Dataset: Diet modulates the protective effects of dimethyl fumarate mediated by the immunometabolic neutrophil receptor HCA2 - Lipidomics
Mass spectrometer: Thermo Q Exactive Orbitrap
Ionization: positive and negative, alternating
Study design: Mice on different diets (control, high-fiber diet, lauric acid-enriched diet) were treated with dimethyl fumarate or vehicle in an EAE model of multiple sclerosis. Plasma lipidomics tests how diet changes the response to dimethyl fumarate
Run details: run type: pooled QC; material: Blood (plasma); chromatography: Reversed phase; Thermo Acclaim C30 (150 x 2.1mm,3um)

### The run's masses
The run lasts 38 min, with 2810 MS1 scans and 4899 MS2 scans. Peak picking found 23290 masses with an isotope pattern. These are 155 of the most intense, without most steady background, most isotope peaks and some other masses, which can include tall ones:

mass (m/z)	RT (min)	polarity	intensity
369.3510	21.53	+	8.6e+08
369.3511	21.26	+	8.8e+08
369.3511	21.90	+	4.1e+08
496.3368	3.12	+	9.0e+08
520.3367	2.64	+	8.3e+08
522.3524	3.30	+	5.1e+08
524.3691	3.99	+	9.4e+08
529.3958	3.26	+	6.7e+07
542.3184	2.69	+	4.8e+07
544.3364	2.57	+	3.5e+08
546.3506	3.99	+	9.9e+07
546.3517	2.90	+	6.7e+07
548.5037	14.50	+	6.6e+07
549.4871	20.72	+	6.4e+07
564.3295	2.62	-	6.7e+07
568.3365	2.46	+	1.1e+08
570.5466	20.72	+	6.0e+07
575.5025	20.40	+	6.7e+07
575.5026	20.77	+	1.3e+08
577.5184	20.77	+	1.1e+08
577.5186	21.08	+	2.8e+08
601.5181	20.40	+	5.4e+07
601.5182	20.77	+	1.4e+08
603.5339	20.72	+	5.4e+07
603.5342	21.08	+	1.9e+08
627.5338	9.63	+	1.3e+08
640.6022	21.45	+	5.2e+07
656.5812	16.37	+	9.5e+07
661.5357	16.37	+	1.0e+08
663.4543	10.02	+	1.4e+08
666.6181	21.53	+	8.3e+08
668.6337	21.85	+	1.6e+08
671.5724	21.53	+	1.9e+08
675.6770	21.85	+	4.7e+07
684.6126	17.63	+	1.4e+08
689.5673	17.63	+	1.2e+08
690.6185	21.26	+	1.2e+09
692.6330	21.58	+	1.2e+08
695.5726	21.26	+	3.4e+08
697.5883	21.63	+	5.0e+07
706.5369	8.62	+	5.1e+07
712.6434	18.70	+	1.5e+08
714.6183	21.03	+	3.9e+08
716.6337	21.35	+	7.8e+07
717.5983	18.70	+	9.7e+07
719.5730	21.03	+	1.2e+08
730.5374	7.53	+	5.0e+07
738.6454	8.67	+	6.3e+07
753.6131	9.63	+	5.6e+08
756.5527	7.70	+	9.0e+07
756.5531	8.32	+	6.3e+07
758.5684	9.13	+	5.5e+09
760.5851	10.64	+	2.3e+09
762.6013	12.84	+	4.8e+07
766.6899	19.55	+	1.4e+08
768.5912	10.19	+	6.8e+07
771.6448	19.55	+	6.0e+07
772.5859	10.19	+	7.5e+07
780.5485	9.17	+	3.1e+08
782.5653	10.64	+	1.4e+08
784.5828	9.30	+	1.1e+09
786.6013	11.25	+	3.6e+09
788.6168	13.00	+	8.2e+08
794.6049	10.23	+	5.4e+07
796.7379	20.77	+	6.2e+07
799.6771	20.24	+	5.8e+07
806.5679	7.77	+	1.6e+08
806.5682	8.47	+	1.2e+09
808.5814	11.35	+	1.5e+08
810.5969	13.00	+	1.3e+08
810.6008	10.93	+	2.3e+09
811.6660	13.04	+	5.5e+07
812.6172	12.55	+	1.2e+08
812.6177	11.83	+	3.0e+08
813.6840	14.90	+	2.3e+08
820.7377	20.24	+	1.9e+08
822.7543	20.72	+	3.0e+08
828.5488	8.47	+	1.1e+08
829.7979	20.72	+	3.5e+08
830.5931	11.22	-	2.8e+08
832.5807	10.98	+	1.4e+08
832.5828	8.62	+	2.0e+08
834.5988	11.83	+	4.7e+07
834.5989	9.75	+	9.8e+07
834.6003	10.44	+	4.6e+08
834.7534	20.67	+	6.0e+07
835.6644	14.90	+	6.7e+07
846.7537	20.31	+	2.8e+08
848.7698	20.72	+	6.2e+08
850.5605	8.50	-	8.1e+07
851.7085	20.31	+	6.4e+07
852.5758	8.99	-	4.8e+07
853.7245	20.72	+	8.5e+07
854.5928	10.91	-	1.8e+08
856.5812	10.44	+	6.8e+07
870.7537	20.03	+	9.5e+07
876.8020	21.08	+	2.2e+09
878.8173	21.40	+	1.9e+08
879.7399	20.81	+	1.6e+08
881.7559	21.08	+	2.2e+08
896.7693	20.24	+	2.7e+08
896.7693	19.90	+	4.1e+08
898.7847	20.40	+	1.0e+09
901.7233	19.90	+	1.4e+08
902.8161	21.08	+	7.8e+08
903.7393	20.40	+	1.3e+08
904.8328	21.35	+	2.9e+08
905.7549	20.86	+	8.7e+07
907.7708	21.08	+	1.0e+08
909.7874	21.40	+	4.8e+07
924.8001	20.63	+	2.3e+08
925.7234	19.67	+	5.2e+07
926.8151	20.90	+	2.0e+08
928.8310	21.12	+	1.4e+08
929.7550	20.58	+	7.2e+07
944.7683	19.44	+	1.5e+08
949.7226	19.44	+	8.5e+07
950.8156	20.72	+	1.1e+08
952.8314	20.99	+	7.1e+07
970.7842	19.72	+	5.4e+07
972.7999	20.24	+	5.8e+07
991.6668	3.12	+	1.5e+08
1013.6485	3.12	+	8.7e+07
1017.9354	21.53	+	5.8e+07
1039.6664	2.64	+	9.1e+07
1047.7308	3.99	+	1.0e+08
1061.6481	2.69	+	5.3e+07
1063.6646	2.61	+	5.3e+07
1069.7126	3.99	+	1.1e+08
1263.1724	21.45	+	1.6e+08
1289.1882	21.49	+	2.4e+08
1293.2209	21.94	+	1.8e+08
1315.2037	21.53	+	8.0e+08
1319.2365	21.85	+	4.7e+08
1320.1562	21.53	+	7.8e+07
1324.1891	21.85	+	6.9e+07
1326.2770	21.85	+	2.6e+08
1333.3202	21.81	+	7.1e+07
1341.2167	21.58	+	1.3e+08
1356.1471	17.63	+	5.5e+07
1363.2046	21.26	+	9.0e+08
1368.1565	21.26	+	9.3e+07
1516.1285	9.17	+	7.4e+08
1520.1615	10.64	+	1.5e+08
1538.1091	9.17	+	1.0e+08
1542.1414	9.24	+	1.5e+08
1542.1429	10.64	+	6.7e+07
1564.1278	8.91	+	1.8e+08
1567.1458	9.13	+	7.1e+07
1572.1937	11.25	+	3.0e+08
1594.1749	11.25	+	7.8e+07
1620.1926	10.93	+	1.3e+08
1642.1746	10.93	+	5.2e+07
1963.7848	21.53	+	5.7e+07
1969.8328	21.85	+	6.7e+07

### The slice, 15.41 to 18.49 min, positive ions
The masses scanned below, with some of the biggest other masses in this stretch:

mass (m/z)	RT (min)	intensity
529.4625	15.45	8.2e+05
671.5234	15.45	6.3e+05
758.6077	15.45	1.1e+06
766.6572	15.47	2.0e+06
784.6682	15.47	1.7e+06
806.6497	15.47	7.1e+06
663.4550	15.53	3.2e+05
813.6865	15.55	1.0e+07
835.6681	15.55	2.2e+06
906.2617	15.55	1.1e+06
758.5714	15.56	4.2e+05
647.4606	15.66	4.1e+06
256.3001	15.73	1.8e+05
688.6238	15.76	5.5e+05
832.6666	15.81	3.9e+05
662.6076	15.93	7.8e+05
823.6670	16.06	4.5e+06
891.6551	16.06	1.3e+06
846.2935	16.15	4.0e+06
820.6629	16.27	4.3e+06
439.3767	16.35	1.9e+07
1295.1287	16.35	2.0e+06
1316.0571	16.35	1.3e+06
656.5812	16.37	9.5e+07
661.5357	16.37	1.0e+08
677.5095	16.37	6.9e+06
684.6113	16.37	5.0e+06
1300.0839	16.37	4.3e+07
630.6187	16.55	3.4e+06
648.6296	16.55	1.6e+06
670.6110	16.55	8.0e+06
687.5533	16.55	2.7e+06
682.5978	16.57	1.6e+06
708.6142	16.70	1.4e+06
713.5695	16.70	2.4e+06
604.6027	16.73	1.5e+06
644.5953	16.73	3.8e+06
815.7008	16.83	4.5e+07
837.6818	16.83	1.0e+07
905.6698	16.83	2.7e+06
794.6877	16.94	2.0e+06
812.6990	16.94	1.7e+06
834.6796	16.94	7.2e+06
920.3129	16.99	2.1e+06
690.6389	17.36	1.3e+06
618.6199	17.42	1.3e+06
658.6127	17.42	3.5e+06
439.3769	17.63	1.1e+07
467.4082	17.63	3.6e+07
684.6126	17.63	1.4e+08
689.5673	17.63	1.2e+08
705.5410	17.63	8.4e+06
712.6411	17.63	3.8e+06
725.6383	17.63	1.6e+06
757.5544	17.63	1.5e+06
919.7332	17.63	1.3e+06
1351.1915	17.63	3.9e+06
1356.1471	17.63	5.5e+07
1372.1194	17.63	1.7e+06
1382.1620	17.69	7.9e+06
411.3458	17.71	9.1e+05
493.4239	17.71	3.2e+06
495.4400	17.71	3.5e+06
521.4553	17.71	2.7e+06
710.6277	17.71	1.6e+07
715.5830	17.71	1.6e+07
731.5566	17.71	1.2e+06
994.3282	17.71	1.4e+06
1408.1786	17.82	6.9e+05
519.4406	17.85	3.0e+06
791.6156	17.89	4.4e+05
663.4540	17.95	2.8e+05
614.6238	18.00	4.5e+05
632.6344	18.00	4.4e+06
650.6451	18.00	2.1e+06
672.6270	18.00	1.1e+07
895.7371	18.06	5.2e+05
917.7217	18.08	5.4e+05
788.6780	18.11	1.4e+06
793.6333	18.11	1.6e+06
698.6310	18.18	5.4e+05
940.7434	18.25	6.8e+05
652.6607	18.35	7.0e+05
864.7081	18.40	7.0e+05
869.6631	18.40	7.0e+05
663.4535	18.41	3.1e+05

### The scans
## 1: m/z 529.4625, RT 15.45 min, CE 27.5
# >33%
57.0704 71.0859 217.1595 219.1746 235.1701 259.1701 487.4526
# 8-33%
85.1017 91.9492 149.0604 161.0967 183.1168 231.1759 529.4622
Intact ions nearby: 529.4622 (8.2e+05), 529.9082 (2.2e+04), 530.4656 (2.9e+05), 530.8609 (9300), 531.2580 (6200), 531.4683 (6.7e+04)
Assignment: [M+H]+ of C35H60O3; a weak lead is CCCCCCCCCCCCCCCCCCOC(=O)C=Cc1cc(C(C)(C)C)c(O)c(C(C)(C)C)c1 or something close to it. This scan alone may not settle the call. Confidence 0.62.
Assigned peaks: 529.4622 C35H61O3+ precursor; 487.4526 C33H59O2+ (loss of C2H2O); 259.1701 C17H23O2+; 235.1701 C15H23O2+; 231.1759 C16H23O+; 219.1746 C15H23O+; 217.1595 C15H21O+; 183.1168 C14H15+; 161.0967 C11H13O+; 149.0604 C9H9O2+; 85.1017 C6H13+; 71.0859 C5H11+; 57.0704 C4H9+

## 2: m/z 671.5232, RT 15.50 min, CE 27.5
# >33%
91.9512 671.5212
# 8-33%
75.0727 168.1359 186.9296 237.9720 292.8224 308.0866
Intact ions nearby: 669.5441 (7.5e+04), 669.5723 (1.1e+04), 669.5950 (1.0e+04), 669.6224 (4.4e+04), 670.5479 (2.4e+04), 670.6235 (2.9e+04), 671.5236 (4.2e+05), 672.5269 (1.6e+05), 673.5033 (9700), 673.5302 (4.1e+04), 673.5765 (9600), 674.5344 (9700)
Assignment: Reads as inorganic or metal-containing ion. Confidence 0.65.

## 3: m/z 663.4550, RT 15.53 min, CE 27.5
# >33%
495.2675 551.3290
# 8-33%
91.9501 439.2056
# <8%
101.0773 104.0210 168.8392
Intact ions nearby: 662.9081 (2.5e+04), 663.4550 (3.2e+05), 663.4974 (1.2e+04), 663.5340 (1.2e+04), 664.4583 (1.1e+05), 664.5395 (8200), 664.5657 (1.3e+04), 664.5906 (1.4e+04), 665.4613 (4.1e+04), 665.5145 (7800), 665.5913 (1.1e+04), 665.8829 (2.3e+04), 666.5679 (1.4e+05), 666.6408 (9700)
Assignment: Likely Tris(2,4-di-tert-butylphenyl)phosphate, CC(C)(C)c1ccc(OP(=O)(Oc2ccc(C(C)(C)C)cc2C(C)(C)C)Oc2ccc(C(C)(C)C)cc2C(C)(C)C)c(C(C)(C)C)c1 (C42H63O4P, [M+H]+). Confidence 0.76.
Candidates for C42H63O4P [M+H]+, with the chance of each: 76% Tris(2,4-di-tert-butylphenyl)phosphate, CC(C)(C)c1ccc(OP(=O)(Oc2ccc(C(C)(C)C)cc2C(C)(C)C)Oc2ccc(C(C)(C)C)cc2C(C)(C)C)c(C(C)(C)C)c1; 4% tris(3,5-ditert-butylphenyl) phosphate, CC(C)(C)c1cc(OP(=O)(Oc2cc(C(C)(C)C)cc(C(C)(C)C)c2)Oc2cc(C(C)(C)C)cc(C(C)(C)C)c2)cc(C(C)(C)C)c1; 20% not listed
Assigned peaks: 551.3290 C34H48O4P+; 495.2675 C30H40O4P+; 439.2056 C26H32O4P+

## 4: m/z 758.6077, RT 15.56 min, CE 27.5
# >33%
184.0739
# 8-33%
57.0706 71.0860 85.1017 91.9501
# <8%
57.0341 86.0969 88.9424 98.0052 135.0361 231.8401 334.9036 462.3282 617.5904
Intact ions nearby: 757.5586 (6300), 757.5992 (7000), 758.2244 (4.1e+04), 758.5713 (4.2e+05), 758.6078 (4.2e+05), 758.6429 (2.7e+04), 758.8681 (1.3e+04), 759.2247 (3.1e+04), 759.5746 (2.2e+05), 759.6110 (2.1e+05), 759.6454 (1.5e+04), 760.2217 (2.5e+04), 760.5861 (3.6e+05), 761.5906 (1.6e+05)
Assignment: Tentatively the lipid PE O-38:2 (C43H84NO7P, [M+H]+). Another ion of the same compound would help confirm this. Confidence 0.68. The spectrum may be mixed.
Assigned peaks: 617.5904 C41H77O3+; 184.0739 C5H15NO4P+; 86.0969 C5H12N+; 85.1017 C6H13+; 71.0860 C5H11+; 57.0706 C4H9+; 57.0341 C3H5O+

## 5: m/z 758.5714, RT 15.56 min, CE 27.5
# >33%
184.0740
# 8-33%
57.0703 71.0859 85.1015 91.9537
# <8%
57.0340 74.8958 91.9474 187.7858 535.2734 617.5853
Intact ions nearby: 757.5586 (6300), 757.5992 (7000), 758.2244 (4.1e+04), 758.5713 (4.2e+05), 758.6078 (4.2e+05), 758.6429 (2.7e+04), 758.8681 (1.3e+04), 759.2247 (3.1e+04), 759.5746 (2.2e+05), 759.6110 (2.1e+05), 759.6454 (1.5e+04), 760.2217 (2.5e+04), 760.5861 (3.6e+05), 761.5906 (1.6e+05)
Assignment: Probably PC 34:2, C42H80NO8P, as [M+H]+. Confidence 0.88. The spectrum may be mixed.
Assigned peaks: 184.0740 C5H15NO4P+; 85.1015 C6H13+; 71.0859 C5H11+; 57.0703 C4H9+; 57.0340 C3H5O+

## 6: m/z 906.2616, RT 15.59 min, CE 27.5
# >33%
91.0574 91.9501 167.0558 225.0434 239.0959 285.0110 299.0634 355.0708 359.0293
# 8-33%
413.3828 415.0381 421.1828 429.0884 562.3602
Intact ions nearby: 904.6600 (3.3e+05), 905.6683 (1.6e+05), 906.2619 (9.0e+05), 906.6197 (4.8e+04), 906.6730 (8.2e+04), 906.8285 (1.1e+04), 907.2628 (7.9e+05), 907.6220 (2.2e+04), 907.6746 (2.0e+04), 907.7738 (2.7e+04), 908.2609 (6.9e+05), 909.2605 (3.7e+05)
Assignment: Reads as siloxane background ion. Confidence 0.95.

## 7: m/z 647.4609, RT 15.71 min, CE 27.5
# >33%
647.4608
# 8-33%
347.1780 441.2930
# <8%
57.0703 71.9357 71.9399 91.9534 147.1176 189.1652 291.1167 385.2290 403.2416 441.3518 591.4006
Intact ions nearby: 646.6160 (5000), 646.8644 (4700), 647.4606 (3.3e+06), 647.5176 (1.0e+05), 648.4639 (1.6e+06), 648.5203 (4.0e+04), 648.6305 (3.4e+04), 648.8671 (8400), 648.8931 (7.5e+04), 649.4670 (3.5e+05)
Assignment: [M+H]+ of C42H63O3P; best candidate, uncertain: Irgafos 168, CC(C)(C)c1ccc(OP(Oc2ccc(C(C)(C)C)cc2C(C)(C)C)Oc2ccc(C(C)(C)C)cc2C(C)(C)C)c(C(C)(C)C)c1. Confidence 0.59.
Candidates for C42H63O3P [M+H]+, with the chance of each: 59% Irgafos 168, CC(C)(C)c1ccc(OP(Oc2ccc(C(C)(C)C)cc2C(C)(C)C)Oc2ccc(C(C)(C)C)cc2C(C)(C)C)c(C(C)(C)C)c1; 7% tris(3,5-ditert-butylphenyl) phosphite, CC(C)(C)c1cc(OP(Oc2cc(C(C)(C)C)cc(C(C)(C)C)c2)Oc2cc(C(C)(C)C)cc(C(C)(C)C)c2)cc(C(C)(C)C)c1; 34% not listed
Assigned peaks: 647.4608 C42H64O3P+ precursor; 591.4006 C38H56O3P+ (loss of C4H8); 403.2416 C24H36O3P+; 189.1652 C14H21+; 147.1176 C11H15+; 57.0703 C4H9+

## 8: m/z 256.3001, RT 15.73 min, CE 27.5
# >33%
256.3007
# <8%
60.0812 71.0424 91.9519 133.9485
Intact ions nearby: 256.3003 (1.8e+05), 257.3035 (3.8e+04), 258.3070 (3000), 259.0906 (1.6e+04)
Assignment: Ion formula probably C17H38N+.

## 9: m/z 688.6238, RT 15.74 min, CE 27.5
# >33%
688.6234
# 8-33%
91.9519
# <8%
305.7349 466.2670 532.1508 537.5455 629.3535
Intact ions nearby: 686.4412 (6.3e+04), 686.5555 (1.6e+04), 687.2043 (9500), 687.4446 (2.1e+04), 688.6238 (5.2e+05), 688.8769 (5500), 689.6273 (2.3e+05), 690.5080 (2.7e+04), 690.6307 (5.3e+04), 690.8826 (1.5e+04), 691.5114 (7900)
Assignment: Composition C42H83NNaO4+; not identified further. Another ion of the same compound would help confirm this.

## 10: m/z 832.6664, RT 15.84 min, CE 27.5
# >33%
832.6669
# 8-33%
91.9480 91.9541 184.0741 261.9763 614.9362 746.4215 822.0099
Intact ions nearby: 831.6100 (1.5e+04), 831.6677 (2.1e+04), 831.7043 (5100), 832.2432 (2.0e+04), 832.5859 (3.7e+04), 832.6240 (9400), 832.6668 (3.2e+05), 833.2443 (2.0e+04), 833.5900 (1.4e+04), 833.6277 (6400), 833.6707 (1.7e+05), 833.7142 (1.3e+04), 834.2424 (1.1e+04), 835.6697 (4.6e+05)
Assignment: Ion formula probably C47H93NO8P+. The selected precursor is its M+2 isotope peak.

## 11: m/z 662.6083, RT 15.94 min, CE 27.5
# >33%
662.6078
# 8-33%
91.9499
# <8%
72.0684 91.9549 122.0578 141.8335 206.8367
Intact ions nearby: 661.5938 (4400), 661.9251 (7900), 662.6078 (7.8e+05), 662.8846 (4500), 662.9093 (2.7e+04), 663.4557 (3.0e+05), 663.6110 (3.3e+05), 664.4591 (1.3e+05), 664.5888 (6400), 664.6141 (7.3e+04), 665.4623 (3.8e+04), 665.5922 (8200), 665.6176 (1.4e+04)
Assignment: Composition C40H81NNaO4+; not identified further. Another ion of the same compound would help confirm this.

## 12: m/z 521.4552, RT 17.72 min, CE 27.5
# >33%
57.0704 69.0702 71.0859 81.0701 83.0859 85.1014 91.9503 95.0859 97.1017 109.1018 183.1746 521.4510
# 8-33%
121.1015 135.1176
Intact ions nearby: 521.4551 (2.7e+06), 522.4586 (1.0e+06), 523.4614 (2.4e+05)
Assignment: Ranked ion formulas (unconfirmed): C33H61O4+ 0.74. If C33H61O4+: peaks explained: 183.1746 C12H23O+, 135.1176 C10H15+, 121.1015 C9H13+, 109.1018 C8H13+, 97.1017 C7H13+, 95.0859 C7H11+, 85.1014 C6H13+, 83.0859 C6H11+, 81.0701 C6H9+, 71.0859 C5H11+, 69.0702 C5H9+, 57.0704 C4H9+.

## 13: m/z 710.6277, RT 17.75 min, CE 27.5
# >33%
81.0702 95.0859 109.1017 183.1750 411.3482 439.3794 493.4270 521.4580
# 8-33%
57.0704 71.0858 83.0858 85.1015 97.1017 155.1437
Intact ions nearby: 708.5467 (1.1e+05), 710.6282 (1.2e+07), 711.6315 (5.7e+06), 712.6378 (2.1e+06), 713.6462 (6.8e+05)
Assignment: triacylglycerol; TG 40:1; C43H80O6; [M+NH4]+.
Assigned peaks: 521.4580 C33H61O4+; 493.4270 C31H57O4+; 439.3794 C27H51O4+; 411.3482 C25H47O4+; 183.1750 C12H23O+; 155.1437 C10H19O+; 109.1017 C8H13+; 97.1017 C7H13+; 95.0859 C7H11+; 85.1015 C6H13+; 83.0858 C6H11+; 81.0702 C6H9+; 71.0858 C5H11+; 57.0704 C4H9+

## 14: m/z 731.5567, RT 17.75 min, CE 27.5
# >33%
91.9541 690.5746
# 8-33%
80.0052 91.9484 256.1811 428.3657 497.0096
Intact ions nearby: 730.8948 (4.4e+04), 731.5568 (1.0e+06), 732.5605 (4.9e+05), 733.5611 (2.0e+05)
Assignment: Appears at about the same time as scan 13, and together they fit one molecule, C43H80O6, as [M+NH4]+ there and [M+K]+ here. So this ion is probably C43H80KO6+.

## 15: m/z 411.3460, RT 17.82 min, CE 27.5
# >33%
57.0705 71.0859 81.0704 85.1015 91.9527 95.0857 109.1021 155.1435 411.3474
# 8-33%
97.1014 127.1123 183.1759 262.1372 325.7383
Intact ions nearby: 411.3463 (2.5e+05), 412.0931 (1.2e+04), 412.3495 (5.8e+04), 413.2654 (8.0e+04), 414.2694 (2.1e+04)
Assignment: Composition C25H47O4+; not identified further. Confidence 1.00. Class: Glycerolipids.
Assigned peaks: 411.3474 C25H47O4+ precursor; 183.1759 C12H23O+; 155.1435 C10H19O+; 127.1123 C8H15O+; 109.1021 C8H13+; 97.1014 C7H13+; 95.0857 C7H11+; 85.1015 C6H13+; 81.0704 C6H9+; 71.0859 C5H11+; 57.0705 C4H9+

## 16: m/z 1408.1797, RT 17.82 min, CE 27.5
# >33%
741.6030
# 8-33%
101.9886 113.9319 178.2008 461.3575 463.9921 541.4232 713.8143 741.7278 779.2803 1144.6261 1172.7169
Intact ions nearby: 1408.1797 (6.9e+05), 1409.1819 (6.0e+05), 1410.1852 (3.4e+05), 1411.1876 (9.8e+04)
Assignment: Ion formula probably C86H160NaO12+. Another ion of the same compound would help confirm this. Much of the strong signal is not assigned to this ion.

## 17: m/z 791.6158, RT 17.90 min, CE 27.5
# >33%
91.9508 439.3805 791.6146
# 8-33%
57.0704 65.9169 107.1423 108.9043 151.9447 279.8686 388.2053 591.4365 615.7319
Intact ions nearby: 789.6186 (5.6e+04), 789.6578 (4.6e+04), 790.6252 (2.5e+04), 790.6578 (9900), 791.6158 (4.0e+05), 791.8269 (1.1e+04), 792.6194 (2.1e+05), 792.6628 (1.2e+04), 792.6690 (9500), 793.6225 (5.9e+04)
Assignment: Composition C49H84NaO6+; not identified further. This scan alone may not settle the call. Much of the strong signal is not assigned to this ion.

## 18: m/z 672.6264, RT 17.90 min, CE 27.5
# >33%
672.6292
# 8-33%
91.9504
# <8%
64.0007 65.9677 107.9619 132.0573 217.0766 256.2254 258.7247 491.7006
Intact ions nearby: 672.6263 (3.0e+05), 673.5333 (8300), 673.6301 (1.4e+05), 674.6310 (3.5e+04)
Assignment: Composition C42H83NNaO3+; not identified further. Another ion of the same compound would help confirm this.

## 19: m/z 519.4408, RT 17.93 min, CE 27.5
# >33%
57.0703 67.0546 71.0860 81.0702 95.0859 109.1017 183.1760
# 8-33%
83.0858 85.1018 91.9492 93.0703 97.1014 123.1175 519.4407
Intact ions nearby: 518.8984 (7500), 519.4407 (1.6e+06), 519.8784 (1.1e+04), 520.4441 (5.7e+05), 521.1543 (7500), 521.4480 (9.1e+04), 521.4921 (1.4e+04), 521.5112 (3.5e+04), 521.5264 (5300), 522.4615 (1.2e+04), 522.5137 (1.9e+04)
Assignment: Ion formula probably C33H59O4+.
Assigned peaks: 519.4407 C33H59O4+ precursor; 183.1760 C12H23O+; 123.1175 C9H15+; 109.1017 C8H13+; 97.1014 C7H13+; 95.0859 C7H11+; 93.0703 C7H9+; 85.1018 C6H13+; 83.0858 C6H11+; 81.0702 C6H9+; 71.0860 C5H11+; 67.0546 C5H7+; 57.0703 C4H9+

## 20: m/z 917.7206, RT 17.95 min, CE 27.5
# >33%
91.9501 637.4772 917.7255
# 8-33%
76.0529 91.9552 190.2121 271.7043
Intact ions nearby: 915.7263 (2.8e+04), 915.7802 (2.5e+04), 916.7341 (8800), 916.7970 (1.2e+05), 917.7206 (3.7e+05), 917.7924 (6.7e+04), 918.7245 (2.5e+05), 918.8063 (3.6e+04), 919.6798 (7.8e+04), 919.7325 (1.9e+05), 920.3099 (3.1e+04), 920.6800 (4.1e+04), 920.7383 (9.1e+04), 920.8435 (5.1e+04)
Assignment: Composition C57H98NaO7+; not identified further. This scan alone may not settle the call.

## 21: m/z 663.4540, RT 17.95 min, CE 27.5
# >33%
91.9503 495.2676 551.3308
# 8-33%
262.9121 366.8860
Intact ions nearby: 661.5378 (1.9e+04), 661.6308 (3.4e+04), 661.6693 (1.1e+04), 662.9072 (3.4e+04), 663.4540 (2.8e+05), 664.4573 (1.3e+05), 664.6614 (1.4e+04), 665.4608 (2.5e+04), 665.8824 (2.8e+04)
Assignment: [M+H]+ of C42H63O4P; best candidate, uncertain: Tris(2,4-di-tert-butylphenyl)phosphate, CC(C)(C)c1ccc(OP(=O)(Oc2ccc(C(C)(C)C)cc2C(C)(C)C)Oc2ccc(C(C)(C)C)cc2C(C)(C)C)c(C(C)(C)C)c1. Confidence 0.65. Class: Organic phosphoric acids and derivatives.
Candidates for C42H63O4P [M+H]+, with the chance of each: 65% Tris(2,4-di-tert-butylphenyl)phosphate, CC(C)(C)c1ccc(OP(=O)(Oc2ccc(C(C)(C)C)cc2C(C)(C)C)Oc2ccc(C(C)(C)C)cc2C(C)(C)C)c(C(C)(C)C)c1; 3% tris(2,6-ditert-butylphenyl) phosphate, CC(C)(C)c1cccc(C(C)(C)C)c1OP(=O)(Oc1c(C(C)(C)C)cccc1C(C)(C)C)Oc1c(C(C)(C)C)cccc1C(C)(C)C; 32% not listed
Assigned peaks: 551.3308 C34H48O4P+; 495.2676 C30H40O4P+

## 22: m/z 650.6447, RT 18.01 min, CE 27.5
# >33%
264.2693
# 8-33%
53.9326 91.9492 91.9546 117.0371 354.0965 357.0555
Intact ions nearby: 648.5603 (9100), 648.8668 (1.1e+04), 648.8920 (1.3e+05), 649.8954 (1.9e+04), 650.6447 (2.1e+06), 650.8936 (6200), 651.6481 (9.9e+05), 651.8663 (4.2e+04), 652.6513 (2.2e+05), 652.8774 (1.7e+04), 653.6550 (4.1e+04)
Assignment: Tentatively the lipid Cer 42:1;O2 (C42H83NO3, [M+H]+). Confidence 0.70.
Assigned peaks: 264.2693 C18H34N+

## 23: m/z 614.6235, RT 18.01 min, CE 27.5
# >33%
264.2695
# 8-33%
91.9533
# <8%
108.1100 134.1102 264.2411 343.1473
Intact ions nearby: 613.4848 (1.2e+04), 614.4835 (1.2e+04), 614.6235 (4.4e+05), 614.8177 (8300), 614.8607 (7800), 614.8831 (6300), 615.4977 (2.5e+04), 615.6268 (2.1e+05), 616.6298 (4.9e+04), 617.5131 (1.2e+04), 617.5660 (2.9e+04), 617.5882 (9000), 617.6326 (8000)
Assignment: Ion C42H80NO+, likely [M+H-2H2O]+ of C42H83NO3; structure open. Confidence 0.83.
Assigned peaks: 264.2695 C18H34N+

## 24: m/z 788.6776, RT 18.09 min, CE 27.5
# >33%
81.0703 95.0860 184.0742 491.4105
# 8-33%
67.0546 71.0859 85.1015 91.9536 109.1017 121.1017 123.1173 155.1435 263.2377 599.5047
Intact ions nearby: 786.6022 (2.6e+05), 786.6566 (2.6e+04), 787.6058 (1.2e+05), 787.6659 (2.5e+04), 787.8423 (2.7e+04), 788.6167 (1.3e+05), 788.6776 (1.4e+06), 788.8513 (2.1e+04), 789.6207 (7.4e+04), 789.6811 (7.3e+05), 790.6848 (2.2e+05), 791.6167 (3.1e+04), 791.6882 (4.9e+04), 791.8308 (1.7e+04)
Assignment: Lipid: TG 46:4 (C49H86O6, [M+NH4]+). Sum composition; the individual chains are not resolved.
Assigned peaks: 599.5047 C39H67O4+; 491.4105 C31H55O4+; 263.2377 C18H31O+; 155.1435 C10H19O+; 123.1173 C9H15+; 121.1017 C9H13+; 109.1017 C8H13+; 95.0860 C7H11+; 85.1015 C6H13+; 81.0703 C6H9+; 71.0859 C5H11+; 67.0546 C5H7+

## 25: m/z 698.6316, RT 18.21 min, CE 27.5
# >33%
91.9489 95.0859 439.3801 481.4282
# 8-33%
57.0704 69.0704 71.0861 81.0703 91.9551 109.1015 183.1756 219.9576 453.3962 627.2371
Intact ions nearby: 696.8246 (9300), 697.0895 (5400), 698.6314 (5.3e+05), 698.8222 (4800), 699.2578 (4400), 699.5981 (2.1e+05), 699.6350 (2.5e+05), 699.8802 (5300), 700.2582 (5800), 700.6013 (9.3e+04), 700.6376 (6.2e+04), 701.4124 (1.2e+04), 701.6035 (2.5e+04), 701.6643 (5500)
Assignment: [M+NH4]+ of TG 39:0, C42H80O6 (rule-based lipid annotation).
Assigned peaks: 481.4282 C30H57O4+; 453.3962 C28H53O4+; 439.3801 C27H51O4+; 183.1756 C12H23O+; 109.1015 C8H13+; 95.0859 C7H11+; 81.0703 C6H9+; 71.0861 C5H11+; 69.0704 C5H9+; 57.0704 C4H9+

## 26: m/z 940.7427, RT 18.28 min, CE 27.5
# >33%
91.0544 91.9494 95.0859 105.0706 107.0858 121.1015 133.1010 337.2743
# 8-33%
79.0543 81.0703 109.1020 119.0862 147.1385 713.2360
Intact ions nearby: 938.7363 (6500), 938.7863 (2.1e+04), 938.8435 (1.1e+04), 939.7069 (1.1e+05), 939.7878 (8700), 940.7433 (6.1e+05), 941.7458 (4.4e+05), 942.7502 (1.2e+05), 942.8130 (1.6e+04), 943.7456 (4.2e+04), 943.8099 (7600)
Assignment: Ion formula probably C61H98NO6+. Confidence 0.89. Class: Glycerolipids. This scan alone may not settle the call.
Assigned peaks: 337.2743 C21H37O3+; 147.1385 C8H19O2+; 133.1010 C10H13+; 121.1015 C9H13+; 119.0862 C9H11+; 109.1020 C8H13+; 107.0858 C8H11+; 105.0706 C8H9+; 95.0859 C7H11+; 91.0544 C7H7+; 81.0703 C6H9+; 79.0543 C6H7+

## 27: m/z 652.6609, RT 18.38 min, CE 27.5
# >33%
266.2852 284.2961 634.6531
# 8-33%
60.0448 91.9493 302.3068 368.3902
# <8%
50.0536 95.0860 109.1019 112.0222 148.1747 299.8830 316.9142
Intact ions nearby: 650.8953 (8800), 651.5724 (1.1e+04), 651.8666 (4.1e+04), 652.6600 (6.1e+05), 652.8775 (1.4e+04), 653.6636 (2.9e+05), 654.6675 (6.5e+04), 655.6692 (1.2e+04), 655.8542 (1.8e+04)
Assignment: Ion C42H86NO3+, likely [M+H]+ of C42H85NO3; structure open. Confidence 0.97. Class: Sphingolipids.
Assigned peaks: 634.6531 C42H84NO2+ (loss of H2O); 368.3902 C24H50NO+; 302.3068 C18H40NO2+; 284.2961 C18H38NO+; 266.2852 C18H36N+; 109.1019 C8H13+; 95.0860 C7H11+; 60.0448 C2H6NO+

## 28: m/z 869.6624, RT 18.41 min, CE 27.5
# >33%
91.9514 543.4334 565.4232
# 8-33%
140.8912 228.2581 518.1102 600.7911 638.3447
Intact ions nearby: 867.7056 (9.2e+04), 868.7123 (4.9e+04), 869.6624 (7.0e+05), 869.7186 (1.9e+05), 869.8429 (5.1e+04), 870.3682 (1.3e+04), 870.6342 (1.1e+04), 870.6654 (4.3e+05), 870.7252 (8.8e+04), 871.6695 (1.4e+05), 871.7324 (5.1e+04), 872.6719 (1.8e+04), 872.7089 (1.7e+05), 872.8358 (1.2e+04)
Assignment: Composition C55H90NaO6+; not identified further. Another ion of the same compound would help confirm this.

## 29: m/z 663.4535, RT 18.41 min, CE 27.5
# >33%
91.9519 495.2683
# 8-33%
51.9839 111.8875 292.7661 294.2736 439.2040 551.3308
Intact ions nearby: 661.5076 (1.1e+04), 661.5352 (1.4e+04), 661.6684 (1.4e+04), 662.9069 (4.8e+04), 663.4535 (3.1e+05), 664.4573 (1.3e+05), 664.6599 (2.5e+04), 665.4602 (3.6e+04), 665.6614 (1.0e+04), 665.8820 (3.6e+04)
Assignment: Likely Tris(2,4-di-tert-butylphenyl)phosphate, CC(C)(C)c1ccc(OP(=O)(Oc2ccc(C(C)(C)C)cc2C(C)(C)C)Oc2ccc(C(C)(C)C)cc2C(C)(C)C)c(C(C)(C)C)c1 (C42H63O4P, [M+H]+). Confidence 0.75.
Candidates for C42H63O4P [M+H]+, with the chance of each: 75% Tris(2,4-di-tert-butylphenyl)phosphate, CC(C)(C)c1ccc(OP(=O)(Oc2ccc(C(C)(C)C)cc2C(C)(C)C)Oc2ccc(C(C)(C)C)cc2C(C)(C)C)c(C(C)(C)C)c1; 4% tris(3,5-ditert-butylphenyl) phosphate, CC(C)(C)c1cc(OP(=O)(Oc2cc(C(C)(C)C)cc(C(C)(C)C)c2)Oc2cc(C(C)(C)C)cc(C(C)(C)C)c2)cc(C(C)(C)C)c1; 21% not listed
Assigned peaks: 551.3308 C34H48O4P+; 495.2683 C30H40O4P+; 439.2040 C26H32O4P+

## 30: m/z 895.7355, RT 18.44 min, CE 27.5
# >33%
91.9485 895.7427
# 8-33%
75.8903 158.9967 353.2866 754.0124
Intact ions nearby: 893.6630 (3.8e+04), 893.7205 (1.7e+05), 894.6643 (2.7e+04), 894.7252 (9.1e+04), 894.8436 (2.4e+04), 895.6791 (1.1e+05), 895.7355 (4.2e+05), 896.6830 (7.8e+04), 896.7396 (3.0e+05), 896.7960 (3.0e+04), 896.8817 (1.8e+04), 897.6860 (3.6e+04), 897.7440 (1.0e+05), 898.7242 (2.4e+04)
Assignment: Composition C55H100NaO7+; not identified further. This scan alone may not settle the call.

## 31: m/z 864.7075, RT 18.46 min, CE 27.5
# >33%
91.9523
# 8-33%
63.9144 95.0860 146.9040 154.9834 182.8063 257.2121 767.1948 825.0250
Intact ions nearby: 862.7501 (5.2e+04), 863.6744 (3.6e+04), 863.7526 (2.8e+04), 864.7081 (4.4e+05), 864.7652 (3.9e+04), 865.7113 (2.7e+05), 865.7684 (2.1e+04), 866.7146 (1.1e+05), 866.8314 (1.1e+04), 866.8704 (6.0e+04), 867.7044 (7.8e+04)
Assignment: Composition C55H94NO6+; not identified further. This scan alone may not settle the call. Much of the strong signal is not assigned to this ion.

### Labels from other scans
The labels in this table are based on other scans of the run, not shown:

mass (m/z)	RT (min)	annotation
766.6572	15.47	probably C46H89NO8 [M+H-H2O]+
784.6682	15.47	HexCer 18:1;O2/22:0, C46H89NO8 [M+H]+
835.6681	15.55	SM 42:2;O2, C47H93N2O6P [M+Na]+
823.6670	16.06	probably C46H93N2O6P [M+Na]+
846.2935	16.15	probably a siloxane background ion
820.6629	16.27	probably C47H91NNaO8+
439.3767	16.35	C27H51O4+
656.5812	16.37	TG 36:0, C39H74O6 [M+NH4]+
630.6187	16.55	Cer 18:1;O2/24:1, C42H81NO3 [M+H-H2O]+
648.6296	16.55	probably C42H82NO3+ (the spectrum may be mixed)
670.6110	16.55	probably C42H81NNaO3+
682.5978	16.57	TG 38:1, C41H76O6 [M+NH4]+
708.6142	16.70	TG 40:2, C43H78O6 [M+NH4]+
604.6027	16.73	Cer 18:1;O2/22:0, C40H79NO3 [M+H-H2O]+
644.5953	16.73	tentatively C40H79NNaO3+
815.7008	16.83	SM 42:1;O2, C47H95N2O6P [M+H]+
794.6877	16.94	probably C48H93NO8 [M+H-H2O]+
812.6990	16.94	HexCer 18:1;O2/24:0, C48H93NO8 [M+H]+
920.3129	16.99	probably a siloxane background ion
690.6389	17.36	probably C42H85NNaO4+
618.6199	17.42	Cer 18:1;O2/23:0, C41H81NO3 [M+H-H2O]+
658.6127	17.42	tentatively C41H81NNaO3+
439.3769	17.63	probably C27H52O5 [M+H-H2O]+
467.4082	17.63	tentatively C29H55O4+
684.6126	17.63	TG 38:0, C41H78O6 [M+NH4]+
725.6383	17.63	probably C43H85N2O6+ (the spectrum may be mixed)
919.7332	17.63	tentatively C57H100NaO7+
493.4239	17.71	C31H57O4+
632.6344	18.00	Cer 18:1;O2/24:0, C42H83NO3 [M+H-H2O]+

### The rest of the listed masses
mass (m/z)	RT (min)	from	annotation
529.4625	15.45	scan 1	tentatively CCCCCCCCCCCCCCCCCCOC(=O)C=Cc1cc(C(C)(C)C)c(O)c(C(C)(C)C)c1 or an isomer, C35H60O3 [M+H]+, usually a lab contaminant
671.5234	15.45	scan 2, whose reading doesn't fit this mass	no label
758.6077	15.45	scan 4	tentatively PE O-38:2, C43H84NO7P [M+H]+ (the spectrum may be mixed)
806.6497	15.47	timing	probably [M+Na]+ of the molecule that gives 784.6682 (HexCer 18:1;O2/22:0)
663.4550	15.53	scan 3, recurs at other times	likely Tris(2,4-di-tert-butylphenyl)phosphate, C42H63O4P [M+H]+, usually a lab contaminant (perhaps background, or a peak's tail)
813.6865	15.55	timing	probably [M+H]+ of the molecule that gives 835.6681 (SM 42:2;O2)
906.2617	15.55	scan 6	probably a siloxane background ion
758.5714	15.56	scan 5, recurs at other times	likely PC 34:2, C42H80NO8P [M+H]+ (the spectrum may be mixed) (perhaps background, or a peak's tail)
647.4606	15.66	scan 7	tentatively Irgafos 168, C42H63O3P [M+H]+, usually a lab contaminant
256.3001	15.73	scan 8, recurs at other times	tentatively C17H38N+ (perhaps background, or a peak's tail)
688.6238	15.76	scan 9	probably C42H83NNaO4+
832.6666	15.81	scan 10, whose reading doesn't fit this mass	no label
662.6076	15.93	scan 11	probably C40H81NNaO4+
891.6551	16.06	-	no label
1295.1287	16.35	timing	probably [2M+NH4]+ of the molecule that gives 656.5812 (TG 36:0)
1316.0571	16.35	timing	probably [2M+K]+ of the molecule that gives 656.5812 (TG 36:0)
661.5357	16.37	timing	probably [M+Na]+ of the molecule that gives 656.5812 (TG 36:0)
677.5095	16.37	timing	probably [M+K]+ of the molecule that gives 656.5812 (TG 36:0)
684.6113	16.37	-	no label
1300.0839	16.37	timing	probably [2M+Na]+ of the molecule that gives 656.5812 (TG 36:0)
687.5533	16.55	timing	probably [M+Na]+ of the molecule that gives 682.5978 (TG 38:1)
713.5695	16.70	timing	probably [M+Na]+ of the molecule that gives 708.6142 (TG 40:2)
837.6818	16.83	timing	probably [M+Na]+ of the molecule that gives 815.7008 (SM 42:1;O2)
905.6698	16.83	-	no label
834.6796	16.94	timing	probably [M+Na]+ of the molecule that gives 812.6990 (HexCer 18:1;O2/24:0)
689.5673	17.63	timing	probably [M+Na]+ of the molecule that gives 684.6126 (TG 38:0)
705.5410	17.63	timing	probably [M+K]+ of the molecule that gives 684.6126 (TG 38:0)
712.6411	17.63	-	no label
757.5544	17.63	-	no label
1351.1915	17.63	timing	probably [2M+NH4]+ of the molecule that gives 684.6126 (TG 38:0)
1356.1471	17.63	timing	probably [2M+Na]+ of the molecule that gives 684.6126 (TG 38:0)
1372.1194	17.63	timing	probably [2M+K]+ of the molecule that gives 684.6126 (TG 38:0)
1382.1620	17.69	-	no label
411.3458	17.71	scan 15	C25H47O4+
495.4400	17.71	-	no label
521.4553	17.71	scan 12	no label
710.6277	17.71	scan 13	TG 40:1, C43H80O6 [M+NH4]+
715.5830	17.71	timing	probably [M+Na]+ of the molecule that gives 710.6277 (TG 40:1)
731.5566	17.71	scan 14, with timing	probably [M+K]+ of the molecule that gives 710.6277 (TG 40:1)
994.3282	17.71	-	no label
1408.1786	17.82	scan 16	tentatively C86H160NaO12+ (the spectrum may be mixed)
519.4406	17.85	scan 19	tentatively C33H59O4+
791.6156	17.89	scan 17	probably C49H84NaO6+ (the spectrum may be mixed)
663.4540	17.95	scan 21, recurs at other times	tentatively Tris(2,4-di-tert-butylphenyl)phosphate, C42H63O4P [M+H]+, usually a lab contaminant (perhaps background, or a peak's tail)
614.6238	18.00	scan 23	probably C42H83NO3 [M+H-2H2O]+
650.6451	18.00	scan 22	tentatively Cer 42:1;O2, C42H83NO3 [M+H]+
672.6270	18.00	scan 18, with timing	probably [M+Na]+ of the molecule that gives 650.6451 (tentatively Cer 42:1;O2)
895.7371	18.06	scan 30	probably C55H100NaO7+
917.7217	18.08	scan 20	probably C57H98NaO7+
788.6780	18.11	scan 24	TG 46:4, C49H86O6 [M+NH4]+
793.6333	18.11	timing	probably [M+Na]+ of the molecule that gives 788.6780 (TG 46:4)
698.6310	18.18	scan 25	TG 39:0, C42H80O6 [M+NH4]+
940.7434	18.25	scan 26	tentatively C61H98NO6+
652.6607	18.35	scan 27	probably C42H85NO3 [M+H]+
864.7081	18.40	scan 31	probably C55H94NO6+ (the spectrum may be mixed)
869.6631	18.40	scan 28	probably C55H90NaO6+
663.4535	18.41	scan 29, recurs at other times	likely Tris(2,4-di-tert-butylphenyl)phosphate, C42H63O4P [M+H]+, usually a lab contaminant (perhaps background, or a peak's tail)

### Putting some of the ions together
- At 15.47 min, 2 masses probably come from one molecule, HexCer 18:1;O2/22:0 (C46H89NO8): 784.6682 [M+H]+ and 806.6497 [M+Na]+.
- At 15.55 min, 2 masses probably come from one molecule, SM 42:2;O2 (C47H93N2O6P): 835.6681 [M+Na]+ and 813.6865 [M+H]+.
- At 16.37 min, 6 masses probably come from one molecule, TG 36:0 (C39H74O6): 656.5812 [M+NH4]+, 661.5357 [M+Na]+, 677.5095 [M+K]+, 1300.0839 [2M+Na]+, 1295.1287 [2M+NH4]+ and 1316.0571 [2M+K]+.
- At 16.57 min, 2 masses probably come from one molecule, TG 38:1 (C41H76O6): 682.5978 [M+NH4]+ and 687.5533 [M+Na]+.
- At 16.70 min, 2 masses probably come from one molecule, TG 40:2 (C43H78O6): 708.6142 [M+NH4]+ and 713.5695 [M+Na]+.
- At 16.83 min, 2 masses probably come from one molecule, SM 42:1;O2 (C47H95N2O6P): 815.7008 [M+H]+ and 837.6818 [M+Na]+.
- At 16.94 min, 2 masses probably come from one molecule, HexCer 18:1;O2/24:0 (C48H93NO8): 812.6990 [M+H]+ and 834.6796 [M+Na]+.
- At 17.63 min, 6 masses probably come from one molecule, TG 38:0 (C41H78O6): 684.6126 [M+NH4]+, 689.5673 [M+Na]+, 705.5410 [M+K]+, 1356.1471 [2M+Na]+, 1351.1915 [2M+NH4]+ and 1372.1194 [2M+K]+.
- At 17.71 min, 3 masses probably come from one molecule, TG 40:1 (C43H80O6): 710.6277 [M+NH4]+, 715.5830 [M+Na]+ and 731.5566 [M+K]+.
- At 18.00 min, 2 masses probably come from one molecule, tentatively Cer 42:1;O2 (C42H83NO3): 650.6451 [M+H]+ and 672.6270 [M+Na]+.
- At 18.11 min, 2 masses probably come from one molecule, TG 46:4 (C49H86O6): 788.6780 [M+NH4]+ and 793.6333 [M+Na]+.